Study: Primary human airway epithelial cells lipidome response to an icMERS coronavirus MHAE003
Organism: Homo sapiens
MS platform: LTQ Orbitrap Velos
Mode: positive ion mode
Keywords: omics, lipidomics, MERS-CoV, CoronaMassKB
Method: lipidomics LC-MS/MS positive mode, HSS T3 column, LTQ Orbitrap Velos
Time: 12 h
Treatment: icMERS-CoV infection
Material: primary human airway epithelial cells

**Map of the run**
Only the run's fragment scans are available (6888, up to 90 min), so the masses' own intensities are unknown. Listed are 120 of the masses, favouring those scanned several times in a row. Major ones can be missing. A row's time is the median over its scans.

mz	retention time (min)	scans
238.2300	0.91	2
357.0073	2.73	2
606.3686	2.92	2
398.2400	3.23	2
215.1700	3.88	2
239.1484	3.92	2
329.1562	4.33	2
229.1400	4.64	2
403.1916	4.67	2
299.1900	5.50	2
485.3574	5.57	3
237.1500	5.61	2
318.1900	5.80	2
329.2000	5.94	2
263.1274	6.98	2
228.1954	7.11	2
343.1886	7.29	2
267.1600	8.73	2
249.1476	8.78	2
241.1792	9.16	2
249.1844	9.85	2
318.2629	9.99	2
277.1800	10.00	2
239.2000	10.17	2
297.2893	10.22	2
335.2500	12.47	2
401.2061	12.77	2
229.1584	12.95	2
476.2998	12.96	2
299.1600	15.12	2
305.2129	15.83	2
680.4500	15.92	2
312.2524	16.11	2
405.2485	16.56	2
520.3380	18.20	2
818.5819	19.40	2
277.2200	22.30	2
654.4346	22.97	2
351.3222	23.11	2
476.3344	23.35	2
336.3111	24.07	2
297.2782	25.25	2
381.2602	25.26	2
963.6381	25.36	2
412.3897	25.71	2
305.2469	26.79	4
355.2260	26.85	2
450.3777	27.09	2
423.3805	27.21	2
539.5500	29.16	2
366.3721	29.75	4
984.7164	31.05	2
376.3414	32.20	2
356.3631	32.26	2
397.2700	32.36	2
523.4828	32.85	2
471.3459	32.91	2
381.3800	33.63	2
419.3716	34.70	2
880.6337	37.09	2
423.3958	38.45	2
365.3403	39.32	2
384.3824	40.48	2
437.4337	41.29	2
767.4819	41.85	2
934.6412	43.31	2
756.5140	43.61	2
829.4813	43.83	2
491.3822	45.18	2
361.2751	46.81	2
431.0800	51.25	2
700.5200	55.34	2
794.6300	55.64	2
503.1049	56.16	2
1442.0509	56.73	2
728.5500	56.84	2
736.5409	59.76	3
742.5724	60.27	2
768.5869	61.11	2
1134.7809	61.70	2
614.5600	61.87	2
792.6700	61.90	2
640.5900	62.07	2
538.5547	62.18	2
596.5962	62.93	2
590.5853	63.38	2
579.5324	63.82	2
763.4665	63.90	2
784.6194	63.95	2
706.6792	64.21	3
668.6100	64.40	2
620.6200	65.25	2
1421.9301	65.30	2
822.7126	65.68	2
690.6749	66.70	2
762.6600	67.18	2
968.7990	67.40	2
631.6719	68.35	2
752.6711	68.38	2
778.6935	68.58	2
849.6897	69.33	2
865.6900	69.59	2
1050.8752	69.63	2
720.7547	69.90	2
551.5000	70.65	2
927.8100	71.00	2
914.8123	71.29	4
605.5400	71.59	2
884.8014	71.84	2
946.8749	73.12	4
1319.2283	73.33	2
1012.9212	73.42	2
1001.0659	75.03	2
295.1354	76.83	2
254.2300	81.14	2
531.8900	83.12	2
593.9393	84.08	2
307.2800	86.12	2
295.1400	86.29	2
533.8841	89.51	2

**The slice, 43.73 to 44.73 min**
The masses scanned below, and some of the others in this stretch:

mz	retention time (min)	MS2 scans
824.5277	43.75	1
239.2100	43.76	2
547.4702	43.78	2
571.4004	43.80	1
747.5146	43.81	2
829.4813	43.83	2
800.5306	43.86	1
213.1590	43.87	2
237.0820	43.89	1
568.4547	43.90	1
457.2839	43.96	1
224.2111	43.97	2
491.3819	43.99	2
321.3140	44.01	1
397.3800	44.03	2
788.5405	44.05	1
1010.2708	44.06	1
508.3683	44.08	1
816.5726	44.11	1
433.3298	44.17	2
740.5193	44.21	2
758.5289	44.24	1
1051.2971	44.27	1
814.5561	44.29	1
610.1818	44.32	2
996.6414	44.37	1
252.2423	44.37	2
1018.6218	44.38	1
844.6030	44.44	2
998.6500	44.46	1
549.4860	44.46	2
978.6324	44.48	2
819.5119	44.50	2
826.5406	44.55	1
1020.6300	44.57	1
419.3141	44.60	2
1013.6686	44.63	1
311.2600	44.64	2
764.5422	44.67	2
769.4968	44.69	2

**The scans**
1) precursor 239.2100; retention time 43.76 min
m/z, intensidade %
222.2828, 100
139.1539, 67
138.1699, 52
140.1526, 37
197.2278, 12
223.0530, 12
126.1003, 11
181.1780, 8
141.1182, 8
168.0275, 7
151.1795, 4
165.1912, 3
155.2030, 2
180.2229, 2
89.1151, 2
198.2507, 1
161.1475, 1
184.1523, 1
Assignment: Ion formula C14H27N2O+; adduct and structure open. A better scan would help confirm this. Much of the strong signal is not assigned to this ion.

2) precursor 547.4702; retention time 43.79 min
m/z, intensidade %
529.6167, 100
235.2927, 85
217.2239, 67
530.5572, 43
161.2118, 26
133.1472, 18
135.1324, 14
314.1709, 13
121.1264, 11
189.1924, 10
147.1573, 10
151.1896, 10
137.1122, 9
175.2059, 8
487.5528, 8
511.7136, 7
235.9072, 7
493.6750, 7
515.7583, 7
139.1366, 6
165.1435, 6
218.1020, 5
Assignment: Ion formula C35H63O4+; adduct and structure open. A better scan would help confirm this.

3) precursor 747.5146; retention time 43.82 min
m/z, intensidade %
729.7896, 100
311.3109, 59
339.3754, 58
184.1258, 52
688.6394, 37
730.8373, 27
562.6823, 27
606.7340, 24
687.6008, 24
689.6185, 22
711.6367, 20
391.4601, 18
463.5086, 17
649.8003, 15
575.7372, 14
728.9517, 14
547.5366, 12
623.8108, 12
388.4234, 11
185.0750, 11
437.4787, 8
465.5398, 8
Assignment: Tentative composition C40H76O10P+. Another ion of the same compound would help confirm this. Much of the strong signal is not assigned to this ion.

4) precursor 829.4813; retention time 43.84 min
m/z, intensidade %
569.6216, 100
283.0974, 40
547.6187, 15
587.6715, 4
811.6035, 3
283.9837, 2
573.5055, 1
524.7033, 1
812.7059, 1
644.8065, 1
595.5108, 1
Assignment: Ion formula C41H75NaO13P+; adduct and structure open. A better scan would help confirm this. Much of the strong signal is not assigned to this ion.

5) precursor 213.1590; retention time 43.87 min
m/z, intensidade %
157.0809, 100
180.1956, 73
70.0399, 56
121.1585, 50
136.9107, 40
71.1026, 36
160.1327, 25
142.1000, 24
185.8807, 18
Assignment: Tentative composition C11H21N2O2+. Much of the strong signal is not assigned to this ion.

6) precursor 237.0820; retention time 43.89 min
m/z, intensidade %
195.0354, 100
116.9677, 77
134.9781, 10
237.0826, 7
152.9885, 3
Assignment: Likely inorganic or metal-containing ion. Estimated probability 0.93.

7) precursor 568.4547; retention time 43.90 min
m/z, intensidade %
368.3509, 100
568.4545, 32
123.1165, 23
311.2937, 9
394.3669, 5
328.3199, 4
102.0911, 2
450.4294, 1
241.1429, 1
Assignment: Ion C33H62NO6+, likely [M+H]+ of C33H61NO6; structure open. Estimated probability 0.83.
Possible structures for C33H61NO6 [M+H]+ (probability): 0.21 CCCCCCCCCCCCCCCCCC(=O)OCCN1C(C)(C)CC(OC(=O)CCC(=O)O)CC1(C)C (in silico) | 0.79 none of these
Peaks: 123.1165 = C9H15+ | 311.2937 = C20H39O2+ | 328.3199 = C20H42NO2+ | 368.3509 = C23H46NO2+ | 394.3669 = C25H48NO2+ | 568.4545 = C33H62NO6+ precursor

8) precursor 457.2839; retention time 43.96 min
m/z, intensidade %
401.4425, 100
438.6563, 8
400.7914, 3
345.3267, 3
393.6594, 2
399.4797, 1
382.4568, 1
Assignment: Tentative composition C28H42O3P+. A better scan would help confirm this. Much of the strong signal is not assigned to this ion.

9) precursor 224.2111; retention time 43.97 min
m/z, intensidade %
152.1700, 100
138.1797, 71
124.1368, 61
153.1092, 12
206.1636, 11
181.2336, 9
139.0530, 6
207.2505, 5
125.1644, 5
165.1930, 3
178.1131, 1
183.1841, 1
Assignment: Ion formula C13H26N3+; adduct and structure open. A better scan would help confirm this. Much of the strong signal is not assigned to this ion.

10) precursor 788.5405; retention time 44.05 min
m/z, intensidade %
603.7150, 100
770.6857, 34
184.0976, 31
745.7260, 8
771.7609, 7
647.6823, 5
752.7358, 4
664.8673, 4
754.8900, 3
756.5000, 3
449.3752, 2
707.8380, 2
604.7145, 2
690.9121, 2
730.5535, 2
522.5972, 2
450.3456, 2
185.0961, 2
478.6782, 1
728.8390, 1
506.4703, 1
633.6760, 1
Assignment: Tentative composition C42H79NO10P+. Much of the strong signal is not assigned to this ion.

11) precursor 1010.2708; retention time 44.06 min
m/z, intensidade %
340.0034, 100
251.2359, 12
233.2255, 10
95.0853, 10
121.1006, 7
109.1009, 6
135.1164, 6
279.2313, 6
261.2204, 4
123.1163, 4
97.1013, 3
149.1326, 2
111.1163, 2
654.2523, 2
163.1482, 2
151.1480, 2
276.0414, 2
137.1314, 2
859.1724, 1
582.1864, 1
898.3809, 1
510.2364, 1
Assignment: Fragments with one fitting formula: 135.1164 C10H15+, 121.1006 C9H13+, 109.1009 C8H13+, 95.0853 C7H11+. No confident formula. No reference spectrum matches.

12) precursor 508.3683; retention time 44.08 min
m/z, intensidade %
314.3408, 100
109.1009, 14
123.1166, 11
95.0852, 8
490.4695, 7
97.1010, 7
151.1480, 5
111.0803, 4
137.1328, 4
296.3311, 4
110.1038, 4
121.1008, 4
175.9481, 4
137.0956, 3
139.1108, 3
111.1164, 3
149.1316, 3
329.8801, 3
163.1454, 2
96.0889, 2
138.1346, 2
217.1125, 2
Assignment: Fragments with one fitting formula: 151.1480 C11H19+, 123.1166 C9H15+, 109.1009 C8H13+, 97.1010 C7H13+, 95.0852 C7H11+. No confident formula. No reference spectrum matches.

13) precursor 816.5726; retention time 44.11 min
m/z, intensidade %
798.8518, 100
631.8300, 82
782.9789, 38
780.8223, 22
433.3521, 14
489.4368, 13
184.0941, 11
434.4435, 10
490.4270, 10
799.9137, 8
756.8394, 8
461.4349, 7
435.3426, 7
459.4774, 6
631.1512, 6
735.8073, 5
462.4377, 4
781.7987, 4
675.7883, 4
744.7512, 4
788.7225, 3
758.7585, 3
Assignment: Tentative composition C44H83NO10P+. A better scan would help confirm this. Much of the strong signal is not assigned to this ion.

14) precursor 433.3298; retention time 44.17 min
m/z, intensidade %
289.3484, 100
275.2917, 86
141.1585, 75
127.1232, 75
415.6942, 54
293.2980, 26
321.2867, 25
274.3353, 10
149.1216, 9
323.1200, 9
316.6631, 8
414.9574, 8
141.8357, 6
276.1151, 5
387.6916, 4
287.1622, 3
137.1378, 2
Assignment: Tentative composition C27H45O4+. A better scan would help confirm this. Much of the strong signal is not assigned to this ion.

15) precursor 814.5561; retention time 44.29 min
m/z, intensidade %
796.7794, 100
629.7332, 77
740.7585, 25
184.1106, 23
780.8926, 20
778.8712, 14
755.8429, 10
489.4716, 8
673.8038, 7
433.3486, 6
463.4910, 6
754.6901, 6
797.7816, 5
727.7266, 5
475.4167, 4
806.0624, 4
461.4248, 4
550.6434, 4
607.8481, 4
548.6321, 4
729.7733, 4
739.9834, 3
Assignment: Tentative composition C44H81NO10P+. Another ion of the same compound would help confirm this. Much of the strong signal is not assigned to this ion.

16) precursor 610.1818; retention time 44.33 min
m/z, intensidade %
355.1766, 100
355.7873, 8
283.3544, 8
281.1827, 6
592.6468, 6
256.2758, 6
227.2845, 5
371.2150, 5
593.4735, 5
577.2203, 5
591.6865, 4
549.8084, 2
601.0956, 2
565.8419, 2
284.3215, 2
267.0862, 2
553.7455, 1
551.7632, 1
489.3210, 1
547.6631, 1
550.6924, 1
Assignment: Likely siloxane background ion. A better scan would help confirm this. Estimated probability 0.93.

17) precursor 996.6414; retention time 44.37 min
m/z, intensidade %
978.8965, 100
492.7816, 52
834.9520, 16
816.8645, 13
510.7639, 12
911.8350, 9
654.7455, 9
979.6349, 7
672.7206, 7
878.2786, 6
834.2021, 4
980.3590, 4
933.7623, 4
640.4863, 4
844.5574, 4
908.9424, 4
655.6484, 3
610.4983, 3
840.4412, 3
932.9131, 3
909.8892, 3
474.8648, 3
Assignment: Tentative composition C50H94NO18+. Another ion of the same compound would help confirm this. Much of the strong signal is not assigned to this ion.

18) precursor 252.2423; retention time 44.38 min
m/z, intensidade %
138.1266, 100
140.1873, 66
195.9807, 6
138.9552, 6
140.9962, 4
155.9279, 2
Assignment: Tentative composition C15H30N3+. A better scan would help confirm this. Estimated probability 0.75.
Peaks: 138.1266 = C9H16N+

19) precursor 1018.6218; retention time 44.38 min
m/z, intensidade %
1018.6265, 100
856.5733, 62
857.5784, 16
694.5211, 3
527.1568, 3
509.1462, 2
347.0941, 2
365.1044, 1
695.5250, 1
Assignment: Ion C50H93NNaO18+, likely [M+Na]+ of C50H93NO18; structure open. Estimated probability 0.83. Class: Sphingolipids. A better scan would help confirm this.
Possible structures for C50H93NO18 [M+Na]+ (probability): 0.20 CCCCCCCCCCCCCC=CC(O)C(COC1OC(CO)C(OC2OC(CO)C(OC3OC(CO)C(O)C(O)C3O)C(O)C2O)C(O)C1O)NC(=O)CCCCCCCCCCCCC | 0.07 iGb3Cer d18:1/14:0, CCCCCCCCCCCCCC=CC(O)C(COC1OC(CO)C(OC2OC(CO)C(O)C(OC3OC(CO)C(O)C(O)C3O)C2O)C(O)C1O)NC(=O)CCCCCCCCCCCCC | 0.04 CCCCCCCCCCCCC=CC(O)C(COC1OC(CO)C(OC2OC(CO)C(OC3OC(CO)C(O)C(O)C3O)C(O)C2O)C(O)C1O)NC(=O)CCCCCCCCCCCCCC | 0.03 CCCCCCCCCCCC=CC(O)C(COC1OC(CO)C(OC2OC(CO)C(OC3OC(CO)C(O)C(O)C3O)C(O)C2O)C(O)C1O)NC(=O)CCCCCCCCCCCCCCC | 0.03 CCCCCCCCCCCCCCCC=CC(O)C(COC1OC(CO)C(OC2OC(CO)C(OC3OC(CO)C(O)C(O)C3O)C(O)C2O)C(O)C1O)NC(=O)CCCCCCCCCCC | 0.63 none of these
Peaks: 694.5211 = C38H73NNaO8+ | 856.5733 = C44H83NNaO13+ | 1018.6265 = C50H93NNaO18+ precursor

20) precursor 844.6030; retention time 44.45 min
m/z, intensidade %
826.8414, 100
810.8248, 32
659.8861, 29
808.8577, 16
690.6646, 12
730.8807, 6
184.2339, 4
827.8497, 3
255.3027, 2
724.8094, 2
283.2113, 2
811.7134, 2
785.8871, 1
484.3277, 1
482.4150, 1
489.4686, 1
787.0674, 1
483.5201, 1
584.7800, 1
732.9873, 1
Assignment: Tentative composition C46H87NO10P+. A better scan would help confirm this. Much of the strong signal is not assigned to this ion.

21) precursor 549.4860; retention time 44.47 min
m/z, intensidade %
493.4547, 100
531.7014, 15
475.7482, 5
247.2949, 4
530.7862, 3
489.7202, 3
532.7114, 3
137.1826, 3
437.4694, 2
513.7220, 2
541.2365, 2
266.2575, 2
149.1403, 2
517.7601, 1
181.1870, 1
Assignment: Ion formula C35H65O4+; adduct and structure open. A better scan would help confirm this. Much of the strong signal is not assigned to this ion.

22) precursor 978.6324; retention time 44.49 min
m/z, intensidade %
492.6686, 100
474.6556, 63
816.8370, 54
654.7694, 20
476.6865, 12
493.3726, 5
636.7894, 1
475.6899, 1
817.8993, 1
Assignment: Ion formula C50H92NO17+; adduct and structure open. A better scan would help confirm this. Much of the strong signal is not assigned to this ion.

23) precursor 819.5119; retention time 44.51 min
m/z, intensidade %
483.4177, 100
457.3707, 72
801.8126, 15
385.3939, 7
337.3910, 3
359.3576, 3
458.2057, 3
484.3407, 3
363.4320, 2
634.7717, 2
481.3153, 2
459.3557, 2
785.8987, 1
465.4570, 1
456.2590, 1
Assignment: Tentative composition C44H77NaO10P+. Estimated probability 0.72. Class: Glycerophospholipids. A better scan would help confirm this.

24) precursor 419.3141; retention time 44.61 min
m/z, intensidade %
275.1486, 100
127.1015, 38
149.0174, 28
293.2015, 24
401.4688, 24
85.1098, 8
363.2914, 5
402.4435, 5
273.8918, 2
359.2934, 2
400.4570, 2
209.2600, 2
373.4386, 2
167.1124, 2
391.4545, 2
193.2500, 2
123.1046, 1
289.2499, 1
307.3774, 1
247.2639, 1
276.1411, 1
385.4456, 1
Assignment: Ion formula C26H43O4+; adduct and structure open. A better scan would help confirm this. Much of the strong signal is not assigned to this ion.

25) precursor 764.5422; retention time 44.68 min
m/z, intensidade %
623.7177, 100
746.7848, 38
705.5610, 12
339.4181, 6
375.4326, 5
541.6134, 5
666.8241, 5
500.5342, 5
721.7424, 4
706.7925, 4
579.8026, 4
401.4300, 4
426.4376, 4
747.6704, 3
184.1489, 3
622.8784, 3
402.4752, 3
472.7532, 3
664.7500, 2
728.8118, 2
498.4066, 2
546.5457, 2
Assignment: Tentative composition C40H79NO10P+. Much of the strong signal is not assigned to this ion.

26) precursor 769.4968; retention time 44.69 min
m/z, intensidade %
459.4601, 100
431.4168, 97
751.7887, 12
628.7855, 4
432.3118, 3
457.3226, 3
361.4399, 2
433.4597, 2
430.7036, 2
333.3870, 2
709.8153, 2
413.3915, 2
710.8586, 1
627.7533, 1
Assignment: Tentative composition C40H75NaO10P+. Another ion of the same compound would help confirm this.

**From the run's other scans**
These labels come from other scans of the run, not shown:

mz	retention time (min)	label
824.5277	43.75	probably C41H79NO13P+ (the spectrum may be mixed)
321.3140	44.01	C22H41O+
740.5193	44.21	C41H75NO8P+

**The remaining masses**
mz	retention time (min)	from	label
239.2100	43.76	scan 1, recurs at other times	probably C14H27N2O+ (the spectrum may be mixed) (perhaps background, or a peak's tail)
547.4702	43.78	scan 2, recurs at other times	probably C35H63O4+ (perhaps background, or a peak's tail)
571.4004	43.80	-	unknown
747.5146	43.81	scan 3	tentatively C40H76O10P+ (the spectrum may be mixed)
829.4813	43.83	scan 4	probably C41H75NaO13P+ (the spectrum may be mixed)
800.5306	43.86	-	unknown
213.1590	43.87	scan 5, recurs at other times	tentatively C11H21N2O2+ (the spectrum may be mixed) (perhaps background, or a peak's tail)
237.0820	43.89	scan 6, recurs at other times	probably an inorganic or metal-containing ion (perhaps background, or a peak's tail)
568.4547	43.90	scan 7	probably C33H61NO6 [M+H]+
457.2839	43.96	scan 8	tentatively C28H42O3P+ (the spectrum may be mixed)
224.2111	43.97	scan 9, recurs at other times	probably C13H26N3+ (the spectrum may be mixed) (perhaps background, or a peak's tail)
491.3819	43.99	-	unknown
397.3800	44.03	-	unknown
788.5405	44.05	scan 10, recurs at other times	tentatively C42H79NO10P+ (the spectrum may be mixed) (perhaps background, or a peak's tail)
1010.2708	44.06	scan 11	unknown
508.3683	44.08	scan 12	unknown
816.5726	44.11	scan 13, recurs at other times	tentatively C44H83NO10P+ (the spectrum may be mixed) (perhaps background, or a peak's tail)
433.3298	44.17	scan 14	tentatively C27H45O4+ (the spectrum may be mixed)
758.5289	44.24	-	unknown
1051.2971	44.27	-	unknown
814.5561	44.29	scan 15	tentatively C44H81NO10P+ (the spectrum may be mixed)
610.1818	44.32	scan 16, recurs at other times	probably a siloxane background ion (perhaps background, or a peak's tail)
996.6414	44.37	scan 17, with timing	probably [M+H]+ of the molecule that gives 1018.6218 (C50H93NO18)
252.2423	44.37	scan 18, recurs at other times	tentatively C15H30N3+ (perhaps background, or a peak's tail)
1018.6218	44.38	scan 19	probably C50H93NO18 [M+Na]+
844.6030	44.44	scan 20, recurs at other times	tentatively C46H87NO10P+ (the spectrum may be mixed) (perhaps background, or a peak's tail)
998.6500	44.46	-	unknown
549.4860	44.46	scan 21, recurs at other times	probably C35H65O4+ (the spectrum may be mixed) (perhaps background, or a peak's tail)
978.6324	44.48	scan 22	probably C50H92NO17+ (the spectrum may be mixed)
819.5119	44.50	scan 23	tentatively C44H77NaO10P+
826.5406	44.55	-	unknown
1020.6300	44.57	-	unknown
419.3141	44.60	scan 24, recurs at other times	probably C26H43O4+ (the spectrum may be mixed) (perhaps background, or a peak's tail)
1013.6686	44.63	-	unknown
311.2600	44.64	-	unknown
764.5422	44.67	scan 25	tentatively C40H79NO10P+ (the spectrum may be mixed)
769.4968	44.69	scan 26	tentatively C40H75NaO10P+

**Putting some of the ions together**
- At 44.38 min, 2 masses probably come from one molecule, C50H93NO18: 1018.6218 [M+Na]+ and 996.6414 [M+H]+.